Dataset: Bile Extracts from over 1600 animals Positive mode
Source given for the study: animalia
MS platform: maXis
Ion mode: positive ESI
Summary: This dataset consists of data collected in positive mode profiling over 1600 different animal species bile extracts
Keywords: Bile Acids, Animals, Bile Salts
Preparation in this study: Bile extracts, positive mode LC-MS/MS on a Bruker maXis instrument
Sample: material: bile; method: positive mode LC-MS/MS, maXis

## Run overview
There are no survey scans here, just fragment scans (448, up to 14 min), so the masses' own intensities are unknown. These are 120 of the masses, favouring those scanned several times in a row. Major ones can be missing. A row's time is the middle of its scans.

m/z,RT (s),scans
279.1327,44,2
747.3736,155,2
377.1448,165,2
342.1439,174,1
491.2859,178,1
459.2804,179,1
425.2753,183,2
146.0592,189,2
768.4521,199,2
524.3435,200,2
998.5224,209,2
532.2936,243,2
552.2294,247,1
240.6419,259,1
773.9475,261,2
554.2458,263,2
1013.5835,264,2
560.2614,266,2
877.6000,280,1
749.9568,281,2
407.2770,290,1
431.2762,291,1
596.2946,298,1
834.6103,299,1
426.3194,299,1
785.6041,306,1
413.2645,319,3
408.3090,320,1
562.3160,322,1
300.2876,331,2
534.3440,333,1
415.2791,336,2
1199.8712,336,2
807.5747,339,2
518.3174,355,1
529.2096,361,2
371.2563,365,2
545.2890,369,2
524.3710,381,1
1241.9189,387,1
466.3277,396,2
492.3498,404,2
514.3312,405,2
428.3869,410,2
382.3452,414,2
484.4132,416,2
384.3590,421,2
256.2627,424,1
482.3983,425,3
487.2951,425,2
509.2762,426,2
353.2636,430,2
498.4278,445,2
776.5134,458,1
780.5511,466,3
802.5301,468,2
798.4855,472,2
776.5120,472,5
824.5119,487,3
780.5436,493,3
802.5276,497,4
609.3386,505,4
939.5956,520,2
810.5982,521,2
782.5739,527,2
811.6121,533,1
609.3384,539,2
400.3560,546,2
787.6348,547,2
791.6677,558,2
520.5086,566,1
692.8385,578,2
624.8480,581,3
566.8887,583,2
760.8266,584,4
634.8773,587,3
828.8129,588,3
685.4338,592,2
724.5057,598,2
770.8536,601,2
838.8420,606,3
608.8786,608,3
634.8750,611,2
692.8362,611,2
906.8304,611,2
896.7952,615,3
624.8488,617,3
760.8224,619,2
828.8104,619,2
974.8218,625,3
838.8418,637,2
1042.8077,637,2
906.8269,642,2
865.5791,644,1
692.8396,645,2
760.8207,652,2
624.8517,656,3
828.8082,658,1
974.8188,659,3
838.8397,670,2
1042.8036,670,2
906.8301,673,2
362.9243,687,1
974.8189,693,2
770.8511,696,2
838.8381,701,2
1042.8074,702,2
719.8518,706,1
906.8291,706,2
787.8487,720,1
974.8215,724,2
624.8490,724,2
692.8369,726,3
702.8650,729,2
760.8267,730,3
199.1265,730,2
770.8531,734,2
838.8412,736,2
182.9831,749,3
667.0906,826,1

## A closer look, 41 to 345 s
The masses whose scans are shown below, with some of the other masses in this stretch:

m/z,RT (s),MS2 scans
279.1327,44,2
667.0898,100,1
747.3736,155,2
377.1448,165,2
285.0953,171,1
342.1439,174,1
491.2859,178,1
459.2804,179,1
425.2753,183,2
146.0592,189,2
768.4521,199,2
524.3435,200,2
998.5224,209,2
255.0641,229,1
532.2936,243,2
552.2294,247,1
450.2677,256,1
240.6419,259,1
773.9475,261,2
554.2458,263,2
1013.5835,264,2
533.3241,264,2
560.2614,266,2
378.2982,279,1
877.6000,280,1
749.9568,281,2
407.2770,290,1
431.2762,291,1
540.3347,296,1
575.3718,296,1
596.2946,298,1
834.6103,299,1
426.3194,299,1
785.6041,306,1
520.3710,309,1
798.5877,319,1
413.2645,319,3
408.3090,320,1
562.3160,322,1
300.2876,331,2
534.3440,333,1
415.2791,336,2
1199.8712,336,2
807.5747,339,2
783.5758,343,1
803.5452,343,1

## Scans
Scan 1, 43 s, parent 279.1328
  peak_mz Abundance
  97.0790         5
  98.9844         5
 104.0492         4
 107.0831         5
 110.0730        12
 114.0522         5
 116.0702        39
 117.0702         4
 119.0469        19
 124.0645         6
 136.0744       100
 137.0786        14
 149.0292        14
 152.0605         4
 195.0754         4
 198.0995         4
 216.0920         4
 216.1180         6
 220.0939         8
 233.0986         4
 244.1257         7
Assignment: Level 3: C14H18N2O4 | [M+H]+ | tyrosyl-proline or isomer | c1(CC(N)C(=O)N2CCCC2C(=O)O)ccc(O)cc1. Compound class: Organic acids and derivatives / Carboxylic acids and derivatives.
Peaks:
- 136.0744 = C8H10NO+ (loss of C6H9NO3)
- 119.0469 = C8H7O+ (loss of C6H12N2O3)
- 117.0702 = C9H9+ (loss of C5H10N2O4)
- 116.0702 = C5H10NO2+ (loss of C9H9NO2)
- 104.0492 = C7H6N+ (loss of C7H13NO4)

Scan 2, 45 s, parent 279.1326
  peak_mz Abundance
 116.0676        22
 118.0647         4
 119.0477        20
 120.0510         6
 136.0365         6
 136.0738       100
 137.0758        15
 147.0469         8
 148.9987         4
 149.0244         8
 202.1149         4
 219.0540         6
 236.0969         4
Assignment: Ion C14H19N2O4+, likely [M+H]+ of C14H18N2O4; structure open. Likely class: Carboxylic acids and derivatives.
Peaks:
- 149.0244 = C8H5O3+ (loss of C6H14N2O)
- 136.0738 = C8H10NO+ (loss of C6H9NO3)
- 119.0477 = C8H7O+ (loss of C6H12N2O3)
- 118.0647 = C8H8N+ (loss of C6H11NO4)
Possible structures for C14H18N2O4 [M+H]+ (probability):
- tyrosyl-proline, NC(Cc1ccc(O)cc1)C(=O)N1CCCC1C(=O)O, p=0.16
- none of these, p=0.84

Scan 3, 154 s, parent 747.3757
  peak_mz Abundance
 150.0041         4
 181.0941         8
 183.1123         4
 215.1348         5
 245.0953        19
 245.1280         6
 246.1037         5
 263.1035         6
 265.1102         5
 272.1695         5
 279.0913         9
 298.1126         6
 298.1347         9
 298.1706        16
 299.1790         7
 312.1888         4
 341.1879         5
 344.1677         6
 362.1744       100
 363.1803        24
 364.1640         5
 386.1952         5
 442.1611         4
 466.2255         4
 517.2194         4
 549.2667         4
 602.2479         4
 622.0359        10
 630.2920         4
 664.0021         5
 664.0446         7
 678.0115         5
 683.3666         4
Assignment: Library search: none. Formula: undetermined.

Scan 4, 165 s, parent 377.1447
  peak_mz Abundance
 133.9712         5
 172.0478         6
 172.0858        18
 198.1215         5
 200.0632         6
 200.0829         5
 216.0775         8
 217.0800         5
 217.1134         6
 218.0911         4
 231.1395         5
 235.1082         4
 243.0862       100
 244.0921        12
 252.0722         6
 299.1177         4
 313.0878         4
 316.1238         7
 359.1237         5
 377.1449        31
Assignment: [M+H]+ of C17H20N4O6, probably Riboflavin, Cc1cc2nc3c(=O)[nH]c(=O)nc-3n(CC(O)C(O)C(O)CO)c2cc1C. Likely class: Pteridines and derivatives.
Peaks:
- 377.1449 = C17H21N4O6+ (precursor)
- 235.1082 = C12H15N2O3+ (loss of C5H6N2O3)
- 231.1395 = C15H19O2+ (loss of C2H2N4O4)
- 218.0911 = C11H12N3O2+ (loss of C6H9NO4)
- 217.0800 = C8H13N2O5+ (loss of C9H8N2O)
- 198.1215 = C9H16N3O2+ (loss of C8H5NO4)
- 172.0858 = C10H10N3+
- 133.9712 = C2NO6+
Possible structures for C17H20N4O6 [M+H]+ (probability):
- Riboflavin, Cc1cc2nc3c(=O)[nH]c(=O)nc-3n(CC(O)C(O)C(O)CO)c2cc1C, p=0.71
- Cc1cc2nc(-c3nnco3)c(=O)n(CC(O)C(O)C(O)CO)c2cc1C, p=0.08
- Cc1cc2nc3[nH]c(=O)n(CC(O)C(O)C(O)CO)c(=O)c3nc2cc1C, p=0.05
- none of these, p=0.16

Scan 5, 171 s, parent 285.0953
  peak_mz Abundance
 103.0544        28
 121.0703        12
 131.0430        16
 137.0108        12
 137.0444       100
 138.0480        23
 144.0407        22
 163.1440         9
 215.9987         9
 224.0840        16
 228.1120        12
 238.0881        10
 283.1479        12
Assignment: Ion C14H13N4O3+, likely [M+H]+ of C14H12N4O3; structure open. A better scan would help confirm this.
Peaks:
- 144.0407 = C4H6N3O3+ (loss of C10H7N)
- 137.0444 = C5H5N4O+ (loss of C9H8O2)
- 131.0430 = C4H7N2O3+ (loss of C10H6N2)
- 103.0544 = C8H7+ (loss of C6H6N4O3)

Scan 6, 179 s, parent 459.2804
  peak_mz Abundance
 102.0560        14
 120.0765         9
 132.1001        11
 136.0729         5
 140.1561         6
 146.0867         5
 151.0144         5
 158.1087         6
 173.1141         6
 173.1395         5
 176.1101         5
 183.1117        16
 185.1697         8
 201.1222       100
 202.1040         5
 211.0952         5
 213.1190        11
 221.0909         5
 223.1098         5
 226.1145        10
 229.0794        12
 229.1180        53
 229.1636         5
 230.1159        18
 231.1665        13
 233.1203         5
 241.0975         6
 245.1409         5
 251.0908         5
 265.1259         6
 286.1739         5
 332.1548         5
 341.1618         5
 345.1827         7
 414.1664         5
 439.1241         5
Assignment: Best ion formula, uncertain: C21H39N4O7+.
Peaks:
- 345.1827 = C19H25N2O4+
- 341.1618 = C17H25O7+ (loss of C4H14N4)
- 286.1739 = C13H24N3O4+ (loss of C8H15NO3)
- 265.1259 = C11H21O7+ (loss of C10H18N4)
- 245.1409 = C13H17N4O+
- 230.1159 = C14H16NO2+
- 229.1636 = C10H21N4O2+
- 229.1180 = C10H17N2O4+
- 223.1098 = C16H15O+
- 221.0909 = C11H13N2O3+
- 213.1190 = C5H17N4O5+
- 201.1222 = C9H17N2O3+
- 183.1117 = C9H15N2O2+
- 173.1395 = C7H17N4O+
- 120.0765 = C3H10N3O2+
- 102.0560 = C4H8NO2+

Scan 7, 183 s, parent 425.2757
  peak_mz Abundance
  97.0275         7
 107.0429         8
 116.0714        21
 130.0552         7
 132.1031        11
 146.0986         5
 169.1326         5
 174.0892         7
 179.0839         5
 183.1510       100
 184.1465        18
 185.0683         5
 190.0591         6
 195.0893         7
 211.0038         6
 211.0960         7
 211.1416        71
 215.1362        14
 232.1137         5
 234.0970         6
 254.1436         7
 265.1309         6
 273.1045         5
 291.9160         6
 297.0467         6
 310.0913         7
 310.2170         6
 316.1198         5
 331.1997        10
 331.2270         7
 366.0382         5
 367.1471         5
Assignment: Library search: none. Formula: undetermined. By mass alone: 132.1031 C6H14NO2+, 116.0714 C5H10NO2+.

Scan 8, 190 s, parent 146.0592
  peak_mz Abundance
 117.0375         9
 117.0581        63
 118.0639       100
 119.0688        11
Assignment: Ion formula C9H8NO+; adduct and structure open.
Peaks:
- 118.0639 = C8H8N+ (loss of CO)

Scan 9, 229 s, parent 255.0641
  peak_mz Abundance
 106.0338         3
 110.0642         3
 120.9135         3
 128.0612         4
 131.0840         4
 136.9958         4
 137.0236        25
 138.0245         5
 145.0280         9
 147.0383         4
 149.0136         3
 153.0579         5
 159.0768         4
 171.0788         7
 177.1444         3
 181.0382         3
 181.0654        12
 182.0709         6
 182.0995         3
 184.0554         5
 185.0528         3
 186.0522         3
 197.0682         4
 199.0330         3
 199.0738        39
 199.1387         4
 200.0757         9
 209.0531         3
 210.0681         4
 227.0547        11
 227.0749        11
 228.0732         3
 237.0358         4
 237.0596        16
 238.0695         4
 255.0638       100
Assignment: Ion formula C15H11O4+; adduct and structure open.
Peaks:
- 255.0638 = C15H11O4+ (precursor)
- 199.0738 = C13H11O2+ (loss of C2O2)
- 181.0654 = C13H9O+ (loss of C2H2O3)
- 171.0788 = C12H11O+ (loss of C3O3)
- 145.0280 = C9H5O2+ (loss of C6H6O2)
- 137.0236 = C7H5O3+ (loss of C8H6O)
Possible structures for C15H10O4 [M+H]+ (probability):
- Hispidol, O=C1C(=Cc2ccc(O)cc2)Oc2cc(O)ccc21, p=0.11
- Daidzein, O=c1c(-c2ccc(O)cc2)coc2cc(O)ccc12, p=0.04
- none of these, p=0.85

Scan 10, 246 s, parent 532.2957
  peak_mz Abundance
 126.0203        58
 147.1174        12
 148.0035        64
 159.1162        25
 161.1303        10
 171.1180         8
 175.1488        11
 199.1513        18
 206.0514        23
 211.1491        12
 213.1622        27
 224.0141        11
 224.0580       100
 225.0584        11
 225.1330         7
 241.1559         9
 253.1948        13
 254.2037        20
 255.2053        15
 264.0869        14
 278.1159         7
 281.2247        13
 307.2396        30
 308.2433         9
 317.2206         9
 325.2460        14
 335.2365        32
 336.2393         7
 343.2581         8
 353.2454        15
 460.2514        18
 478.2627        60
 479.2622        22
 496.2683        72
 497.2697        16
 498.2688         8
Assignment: Best ion formula, uncertain: C26H46NO8S+. Likely class: Steroids and steroid derivatives.
Peaks:
- 496.2683 = C26H42NO6S+ (loss of 2 H2O)
- 479.2622 = C23H43O8S+ (loss of C3H3N)
- 478.2627 = C26H40NO5S+ (loss of 3 H2O)
- 460.2514 = C26H38NO4S+
- 343.2581 = C23H35O2+
- 307.2396 = C23H31+
- 281.2247 = C21H29+
- 278.1159 = C18H16NO2+
- 241.1559 = C17H21O+
- 225.1330 = C9H21O6+
- 224.0580 = C7H14NO5S+
- 213.1622 = C16H21+
- 199.1513 = C12H23S+
- 161.1303 = C12H17+
- 159.1162 = C12H15+
- 147.1174 = C11H15+
- 126.0203 = C2H8NO3S+

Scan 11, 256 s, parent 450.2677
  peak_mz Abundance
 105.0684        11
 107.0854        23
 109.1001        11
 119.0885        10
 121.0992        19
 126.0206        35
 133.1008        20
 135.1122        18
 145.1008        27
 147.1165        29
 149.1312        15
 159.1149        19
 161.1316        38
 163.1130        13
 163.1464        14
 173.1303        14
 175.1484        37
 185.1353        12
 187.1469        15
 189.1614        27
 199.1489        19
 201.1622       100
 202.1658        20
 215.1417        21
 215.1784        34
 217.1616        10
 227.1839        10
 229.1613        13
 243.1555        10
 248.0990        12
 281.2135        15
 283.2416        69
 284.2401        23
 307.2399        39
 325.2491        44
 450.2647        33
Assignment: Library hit: CC(CC(=O)NCCS(=O)(=O)O)C1CCC2C3C(O)CC4CC(O)CCC4(C)C3CCC12C; C25H43NO6S; [M+H-2H2O]+.
Peaks:
- 450.2647 = C25H40NO4S+ (precursor)
- 325.2491 = C23H33O+ (loss of C2H7NO3S)
- 307.2399 = C23H31+
- 284.2401 = C17H34NS+ (loss of C8H6O4)
- 229.1613 = C13H25OS+
- 217.1616 = C12H25OS+
- 215.1784 = C16H23+
- 215.1417 = C15H19O+
- 201.1622 = C15H21+
- 189.1614 = C14H21+
- 187.1469 = C14H19+
- 185.1353 = C11H21S+
- 175.1484 = C13H19+
- 173.1303 = C13H17+
- 163.1464 = C12H19+
- 161.1316 = C12H17+
- 159.1149 = C12H15+
- 149.1312 = C11H17+
- 147.1165 = C11H15+
- 145.1008 = C11H13+
- 133.1008 = C10H13+
- 126.0206 = C2H8NO3S+
- 121.0992 = C9H13+
- 119.0885 = C6H15S+
- 109.1001 = C8H13+
- 107.0854 = C8H11+
- 105.0684 = C8H9+

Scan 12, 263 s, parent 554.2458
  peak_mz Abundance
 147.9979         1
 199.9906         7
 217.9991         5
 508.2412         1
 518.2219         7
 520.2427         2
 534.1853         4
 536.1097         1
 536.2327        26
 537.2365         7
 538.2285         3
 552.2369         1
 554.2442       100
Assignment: Best ion formula, uncertain: C29H36N3O8+. A better scan would help confirm this.
Peaks:
- 554.2442 = C29H36N3O8+ (precursor)
- 536.2327 = C29H34N3O7+ (loss of H2O)
- 518.2219 = C29H32N3O6+ (loss of 2 H2O)
- 508.2412 = C28H34N3O6+ (loss of CH2O2)

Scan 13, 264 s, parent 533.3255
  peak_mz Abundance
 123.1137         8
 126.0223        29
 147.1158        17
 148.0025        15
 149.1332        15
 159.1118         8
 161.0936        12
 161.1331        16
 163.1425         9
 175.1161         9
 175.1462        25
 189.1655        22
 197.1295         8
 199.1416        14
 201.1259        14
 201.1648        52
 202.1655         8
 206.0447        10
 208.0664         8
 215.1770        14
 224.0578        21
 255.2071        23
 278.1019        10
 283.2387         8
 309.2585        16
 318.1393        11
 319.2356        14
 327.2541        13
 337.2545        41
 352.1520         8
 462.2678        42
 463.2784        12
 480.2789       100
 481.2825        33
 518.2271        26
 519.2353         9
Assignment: [M+NH4]+ of C26H45NO7S, probably CC(CC(O)C(=O)NCCS(=O)(=O)O)C1CCC2C3C(O)CC4CC(O)CCC4(C)C3CCC12C. Likely class: Steroids and steroid derivatives.
Peaks:
- 480.2789 = C26H42NO5S+ (loss of 2 H2O + NH3)
- 463.2784 = C22H43N2O6S+ (loss of C4H6O)
- 462.2678 = C26H40NO4S+
- 327.2541 = C19H35O4+
- 319.2356 = C19H31N2O2+
- 224.0578 = C7H14NO5S+ (*C(C)CC(O)C(=O)NCCS(=O)(=O)O)
- 206.0447 = C10H8NO4+
- 201.1259 = C14H17O+
- 199.1416 = C10H19N2O2+
- 189.1655 = C11H25S+
- 175.1462 = C13H19+
- 175.1161 = C9H19OS+
- 163.1425 = C7H19N2O2+
- 161.1331 = C12H17+
- 161.0936 = C11H13O+
- 159.1118 = C7H15N2O2+
- 149.1332 = C11H17+
- 147.1158 = C11H15+
- 126.0223 = C2H8NO3S+
Possible structures for C26H45NO7S [M+NH4]+ (probability):
- CC(CC(O)C(=O)NCCS(=O)(=O)O)C1CCC2C3C(O)CC4CC(O)CCC4(C)C3CCC12C, p=0.78
- none of these, p=0.22

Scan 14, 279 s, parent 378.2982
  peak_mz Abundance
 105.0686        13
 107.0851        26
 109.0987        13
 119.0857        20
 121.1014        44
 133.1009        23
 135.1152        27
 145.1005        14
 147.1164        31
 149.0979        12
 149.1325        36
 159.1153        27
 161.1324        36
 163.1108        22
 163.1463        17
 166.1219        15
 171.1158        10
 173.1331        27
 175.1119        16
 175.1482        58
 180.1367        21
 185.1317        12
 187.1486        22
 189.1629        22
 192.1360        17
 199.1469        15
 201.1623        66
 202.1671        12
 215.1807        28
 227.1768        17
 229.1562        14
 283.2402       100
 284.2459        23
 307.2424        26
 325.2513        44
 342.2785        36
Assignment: Ion formula C23H40NO3+; adduct and structure open. Likely class: Steroids and steroid derivatives.
Peaks:
- 342.2785 = C23H36NO+ (loss of 2 H2O)
- 325.2513 = C23H33O+ (loss of 2 H2O + NH3)
- 307.2424 = C23H31+
- 283.2402 = C21H31+
- 215.1807 = C16H23+ (loss of C7H17NO3)
- 201.1623 = C15H21+ (loss of C8H19NO3)
- 199.1469 = C15H19+
- 192.1360 = C12H18NO+ (loss of C11H22O2)
- 189.1629 = C14H21+ (loss of C9H19NO3)
- 187.1486 = C14H19+ (loss of C9H21NO3)
- 185.1317 = C14H17+
- 180.1367 = C11H18NO+ (loss of C12H22O2)
- 175.1482 = C13H19+
- 175.1119 = C12H15O+
- 173.1331 = C13H17+
- 171.1158 = C13H15+
- 166.1219 = C10H16NO+
- 163.1463 = C12H19+
- 163.1108 = C11H15O+
- 161.1324 = C12H17+
- 159.1153 = C12H15+
- 149.1325 = C11H17+
- 147.1164 = C11H15+
- 145.1005 = C11H13+
- 135.1152 = C10H15+
- 133.1009 = C10H13+
- 121.1014 = C9H13+
- 119.0857 = C9H11+
- 107.0851 = C8H11+
- 105.0686 = C8H9+

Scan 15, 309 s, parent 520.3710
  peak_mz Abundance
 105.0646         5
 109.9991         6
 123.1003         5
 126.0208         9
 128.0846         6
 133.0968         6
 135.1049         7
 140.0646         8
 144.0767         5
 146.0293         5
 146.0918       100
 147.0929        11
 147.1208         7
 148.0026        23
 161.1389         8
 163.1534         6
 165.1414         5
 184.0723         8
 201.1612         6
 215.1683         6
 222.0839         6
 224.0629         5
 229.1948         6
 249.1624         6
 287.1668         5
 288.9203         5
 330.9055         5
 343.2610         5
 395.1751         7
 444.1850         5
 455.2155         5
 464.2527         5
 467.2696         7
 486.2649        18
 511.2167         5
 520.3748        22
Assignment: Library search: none. Formula: undetermined. By mass alone: 163.1534 C6H19N4O+, 161.1389 C6H17N4O+.

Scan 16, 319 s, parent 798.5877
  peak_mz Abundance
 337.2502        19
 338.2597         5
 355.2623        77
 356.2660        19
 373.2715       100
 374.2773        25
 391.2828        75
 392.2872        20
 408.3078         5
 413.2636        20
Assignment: Ion formula C48H80NO8+; adduct and structure open. Another ion of the same compound would help confirm this.
Peaks:
- 413.2636 = C26H37O4+
- 408.3078 = C24H42NO4+
- 391.2828 = C24H39O4+
- 373.2715 = C24H37O3+
- 355.2623 = C24H35O2+
- 337.2502 = C24H33O+

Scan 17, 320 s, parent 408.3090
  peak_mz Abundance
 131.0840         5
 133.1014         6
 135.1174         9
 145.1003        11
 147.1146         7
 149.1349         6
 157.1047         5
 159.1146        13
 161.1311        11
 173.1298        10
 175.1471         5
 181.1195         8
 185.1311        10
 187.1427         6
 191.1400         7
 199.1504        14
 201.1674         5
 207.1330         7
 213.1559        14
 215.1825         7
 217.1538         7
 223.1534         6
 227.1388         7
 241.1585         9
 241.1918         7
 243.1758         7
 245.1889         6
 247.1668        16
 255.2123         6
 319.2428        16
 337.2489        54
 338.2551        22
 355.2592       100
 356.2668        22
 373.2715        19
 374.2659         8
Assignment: [M+NH4]+ of C24H38O4; a weak lead is 7alpha-hydroxy-3-oxo-5beta-cholan-24-oate, CC(CCC(=O)O)C1CCC2C3C(O)CC4CC(=O)CCC4(C)C3CCC12C or something close to it. Likely class: Steroids and steroid derivatives.
Peaks:
- 374.2659 = C23H36NO3+
- 373.2715 = C24H37O3+ (loss of H2O + NH3)
- 355.2592 = C24H35O2+ (loss of 2 H2O + NH3)
- 337.2489 = C24H33O+
- 319.2428 = C24H31+
- 247.1668 = C16H23O2+ (loss of C8H19NO2)
- 245.1889 = C17H25O+ (loss of C7H17NO3)
- 191.1400 = C13H19O+
- 185.1311 = C14H17+
- 181.1195 = C11H17O2+
- 175.1471 = C13H19+
- 173.1298 = C13H17+
- 161.1311 = C12H17+
- 159.1146 = C12H15+
- 147.1146 = C11H15+
- 145.1003 = C11H13+
- 135.1174 = C10H15+
- 133.1014 = C10H13+
- 131.0840 = C10H11+
Possible structures for C24H38O4 [M+NH4]+ (probability):
- 7alpha-hydroxy-3-oxo-5beta-cholan-24-oate, CC(CCC(=O)O)C1CCC2C3C(O)CC4CC(=O)CCC4(C)C3CCC12C, p=0.39
- 12alpha-hydroxy-3-oxo-5beta-cholan-24-oate, CC(CCC(=O)O)C1CCC2C3CCC4CC(=O)CCC4(C)C3CC(O)C12C, p=0.24
- 3beta-Hydroxy-11-oxo-5beta-cholan-24-oic Acid, CC(CCC(=O)O)C1CCC2C3CCC4CC(O)CCC4(C)C3C(=O)CC12C, p=0.06
- CC(CCC(=O)O)C1CCC2C3CC(=O)C4CC(O)CCC4(C)C3CCC12C, p=0.05
- none of these, p=0.26

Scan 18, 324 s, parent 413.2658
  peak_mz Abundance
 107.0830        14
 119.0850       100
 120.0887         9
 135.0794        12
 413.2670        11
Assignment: Comes out with scan 17, and together they fit one molecule, C24H38O4, as [M+NH4]+ there and [M+Na]+ here. [M+Na]+ of C24H38O4; a weak lead is 7alpha-hydroxy-3-oxo-5beta-cholan-24-oate, CC(CCC(=O)O)C1CCC2C3C(O)CC4CC(=O)CCC4(C)C3CCC12C or something close to it.
Peaks:
- 413.2670 = C24H38NaO4+ (precursor)
- 135.0794 = C9H11O+
- 119.0850 = C9H11+
Possible structures for C24H38O4 [M+Na]+ (probability):
- 7alpha-hydroxy-3-oxo-5beta-cholan-24-oate, CC(CCC(=O)O)C1CCC2C3C(O)CC4CC(=O)CCC4(C)C3CCC12C, p=0.26
- CC(CCC(=O)O)C1CCC2C3CC(=O)C4CC(O)CCC4(C)C3CCC12C, p=0.17
- Apocholic acid, CC(CCC(=O)O)C1CCC2=C3CCC4CC(O)CCC4(C)C3CC(O)C21C, p=0.13
- 3beta-Hydroxy-11-oxo-5beta-cholan-24-oic Acid, CC(CCC(=O)O)C1CCC2C3CCC4CC(O)CCC4(C)C3C(=O)CC12C, p=0.07
- none of these, p=0.37

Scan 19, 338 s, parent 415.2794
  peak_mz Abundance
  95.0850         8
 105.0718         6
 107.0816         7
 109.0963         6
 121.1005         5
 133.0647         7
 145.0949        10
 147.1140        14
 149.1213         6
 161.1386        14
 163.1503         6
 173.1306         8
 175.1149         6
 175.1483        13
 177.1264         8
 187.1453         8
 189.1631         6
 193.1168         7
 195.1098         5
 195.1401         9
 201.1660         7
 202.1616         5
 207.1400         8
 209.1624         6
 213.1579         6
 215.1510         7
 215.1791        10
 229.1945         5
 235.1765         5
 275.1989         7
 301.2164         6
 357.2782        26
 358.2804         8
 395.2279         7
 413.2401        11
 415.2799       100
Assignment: Best ion formula, uncertain: C24H40NaO4+. Likely class: Steroids and steroid derivatives.
Peaks:
- 415.2799 = C24H40NaO4+ (precursor)
- 301.2164 = C20H29O2+
- 229.1945 = C17H25+ (loss of C7H15NaO4)
- 215.1791 = C16H23+
- 193.1168 = C10H18NaO2+
- 189.1631 = C14H21+
- 177.1264 = C12H17O+
- 175.1483 = C13H19+
- 133.0647 = C9H9O+
- 121.1005 = C9H13+
- 95.0850 = C7H11+
Possible structures for C24H40O4 [M+Na]+ (probability):
- Deoxycholic acid, CC(CCC(=O)O)C1CCC2C3CCC4CC(O)CCC4(C)C3CC(O)C12C, p=0.07
- ChenoDeoxyCholic acid, CC(CCC(=O)O)C1CCC2C3C(O)CC4CC(O)CCC4(C)C3CCC12C, p=0.03
- Hyodeoxycholic acid, CC(CCC(=O)O)C1CCC2C3CC(O)C4CC(O)CCC4(C)C3CCC12C, p=0.03
- none of these, p=0.87

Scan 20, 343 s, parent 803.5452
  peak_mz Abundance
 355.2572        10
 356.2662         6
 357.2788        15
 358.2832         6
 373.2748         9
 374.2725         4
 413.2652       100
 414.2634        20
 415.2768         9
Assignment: Ion formula C48H76NaO8+; adduct and structure open. Likely class: Steroids and steroid derivatives.
Peaks:
- 415.2768 = C24H40NaO4+
- 373.2748 = C24H37O3+
- 355.2572 = C22H36NaO2+

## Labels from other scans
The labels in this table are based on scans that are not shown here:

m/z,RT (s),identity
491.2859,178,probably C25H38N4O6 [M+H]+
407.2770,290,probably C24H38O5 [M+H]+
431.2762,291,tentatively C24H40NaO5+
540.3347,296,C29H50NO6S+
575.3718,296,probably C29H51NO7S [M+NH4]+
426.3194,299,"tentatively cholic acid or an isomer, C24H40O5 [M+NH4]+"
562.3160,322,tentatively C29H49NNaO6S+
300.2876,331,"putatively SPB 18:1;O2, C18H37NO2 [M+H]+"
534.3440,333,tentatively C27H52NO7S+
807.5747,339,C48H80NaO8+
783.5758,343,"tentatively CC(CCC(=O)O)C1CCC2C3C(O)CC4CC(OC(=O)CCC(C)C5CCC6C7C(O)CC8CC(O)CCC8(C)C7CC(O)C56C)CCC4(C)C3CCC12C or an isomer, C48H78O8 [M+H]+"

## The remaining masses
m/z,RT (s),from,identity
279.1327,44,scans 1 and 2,"tentatively tyrosyl-proline or an isomer, C14H18N2O4 [M+H]+"
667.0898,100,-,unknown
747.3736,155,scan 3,unknown
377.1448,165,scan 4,"likely Riboflavin, C17H20N4O6 [M+H]+"
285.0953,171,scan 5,probably C14H12N4O3 [M+H]+
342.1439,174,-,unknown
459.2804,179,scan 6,tentatively C21H39N4O7+
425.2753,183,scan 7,unknown
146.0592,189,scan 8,C9H8NO+
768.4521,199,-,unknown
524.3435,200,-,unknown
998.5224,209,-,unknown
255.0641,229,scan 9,C15H11O4+
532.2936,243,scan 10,tentatively C26H46NO8S+
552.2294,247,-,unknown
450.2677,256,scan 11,"putatively CC(CC(=O)NCCS(=O)(=O)O)C1CCC2C3C(O)CC4CC(O)CCC4(C)C3CCC12C, C25H43NO6S [M+H-2H2O]+"
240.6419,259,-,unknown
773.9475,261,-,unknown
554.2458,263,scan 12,tentatively C29H36N3O8+
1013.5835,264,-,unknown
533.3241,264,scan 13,"likely CC(CC(O)C(=O)NCCS(=O)(=O)O)C1CCC2C3C(O)CC4CC(O)CCC4(C)C3CCC12C, C26H45NO7S [M+NH4]+"
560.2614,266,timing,probably [M+2Na-H]+ of the molecule that gives 533.3241 (C26H45NO7S)
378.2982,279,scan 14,C23H40NO3+
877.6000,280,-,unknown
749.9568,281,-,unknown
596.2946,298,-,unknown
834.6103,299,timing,probably [2M+NH4]+ of the molecule that gives 426.3194 (tentatively cholic acid or an isomer)
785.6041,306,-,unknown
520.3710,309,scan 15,unknown
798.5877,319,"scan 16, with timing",probably [2M+NH4]+ of the molecule that gives 408.3090 (tentatively 7alpha-hydroxy-3-oxo-5beta-cholan-24-oate or an isomer)
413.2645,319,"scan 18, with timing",probably [M+Na]+ of the molecule that gives 408.3090 (tentatively 7alpha-hydroxy-3-oxo-5beta-cholan-24-oate or an isomer)
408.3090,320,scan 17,"tentatively 7alpha-hydroxy-3-oxo-5beta-cholan-24-oate or an isomer, C24H38O4 [M+NH4]+"
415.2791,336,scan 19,tentatively C24H40NaO4+
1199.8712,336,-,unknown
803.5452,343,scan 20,C48H76NaO8+

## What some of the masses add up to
- At 264 s, 2 masses probably come from one molecule, likely CC(CC(O)C(=O)NCCS(=O)(=O)O)C1CCC2C3C(O)CC4CC(O)CCC4(C)C3CCC12C (C26H45NO7S): 533.3241 [M+NH4]+ and 560.2614 [M+2Na-H]+.
- At 299 s, 2 masses probably come from one molecule, tentatively cholic acid or an isomer (C24H40O5): 426.3194 [M+NH4]+ and 834.6103 [2M+NH4]+.
- At 320 s, 3 masses probably come from one molecule, tentatively 7alpha-hydroxy-3-oxo-5beta-cholan-24-oate or an isomer (C24H38O4): 408.3090 [M+NH4]+, 413.2645 [M+Na]+ and 798.5877 [2M+NH4]+.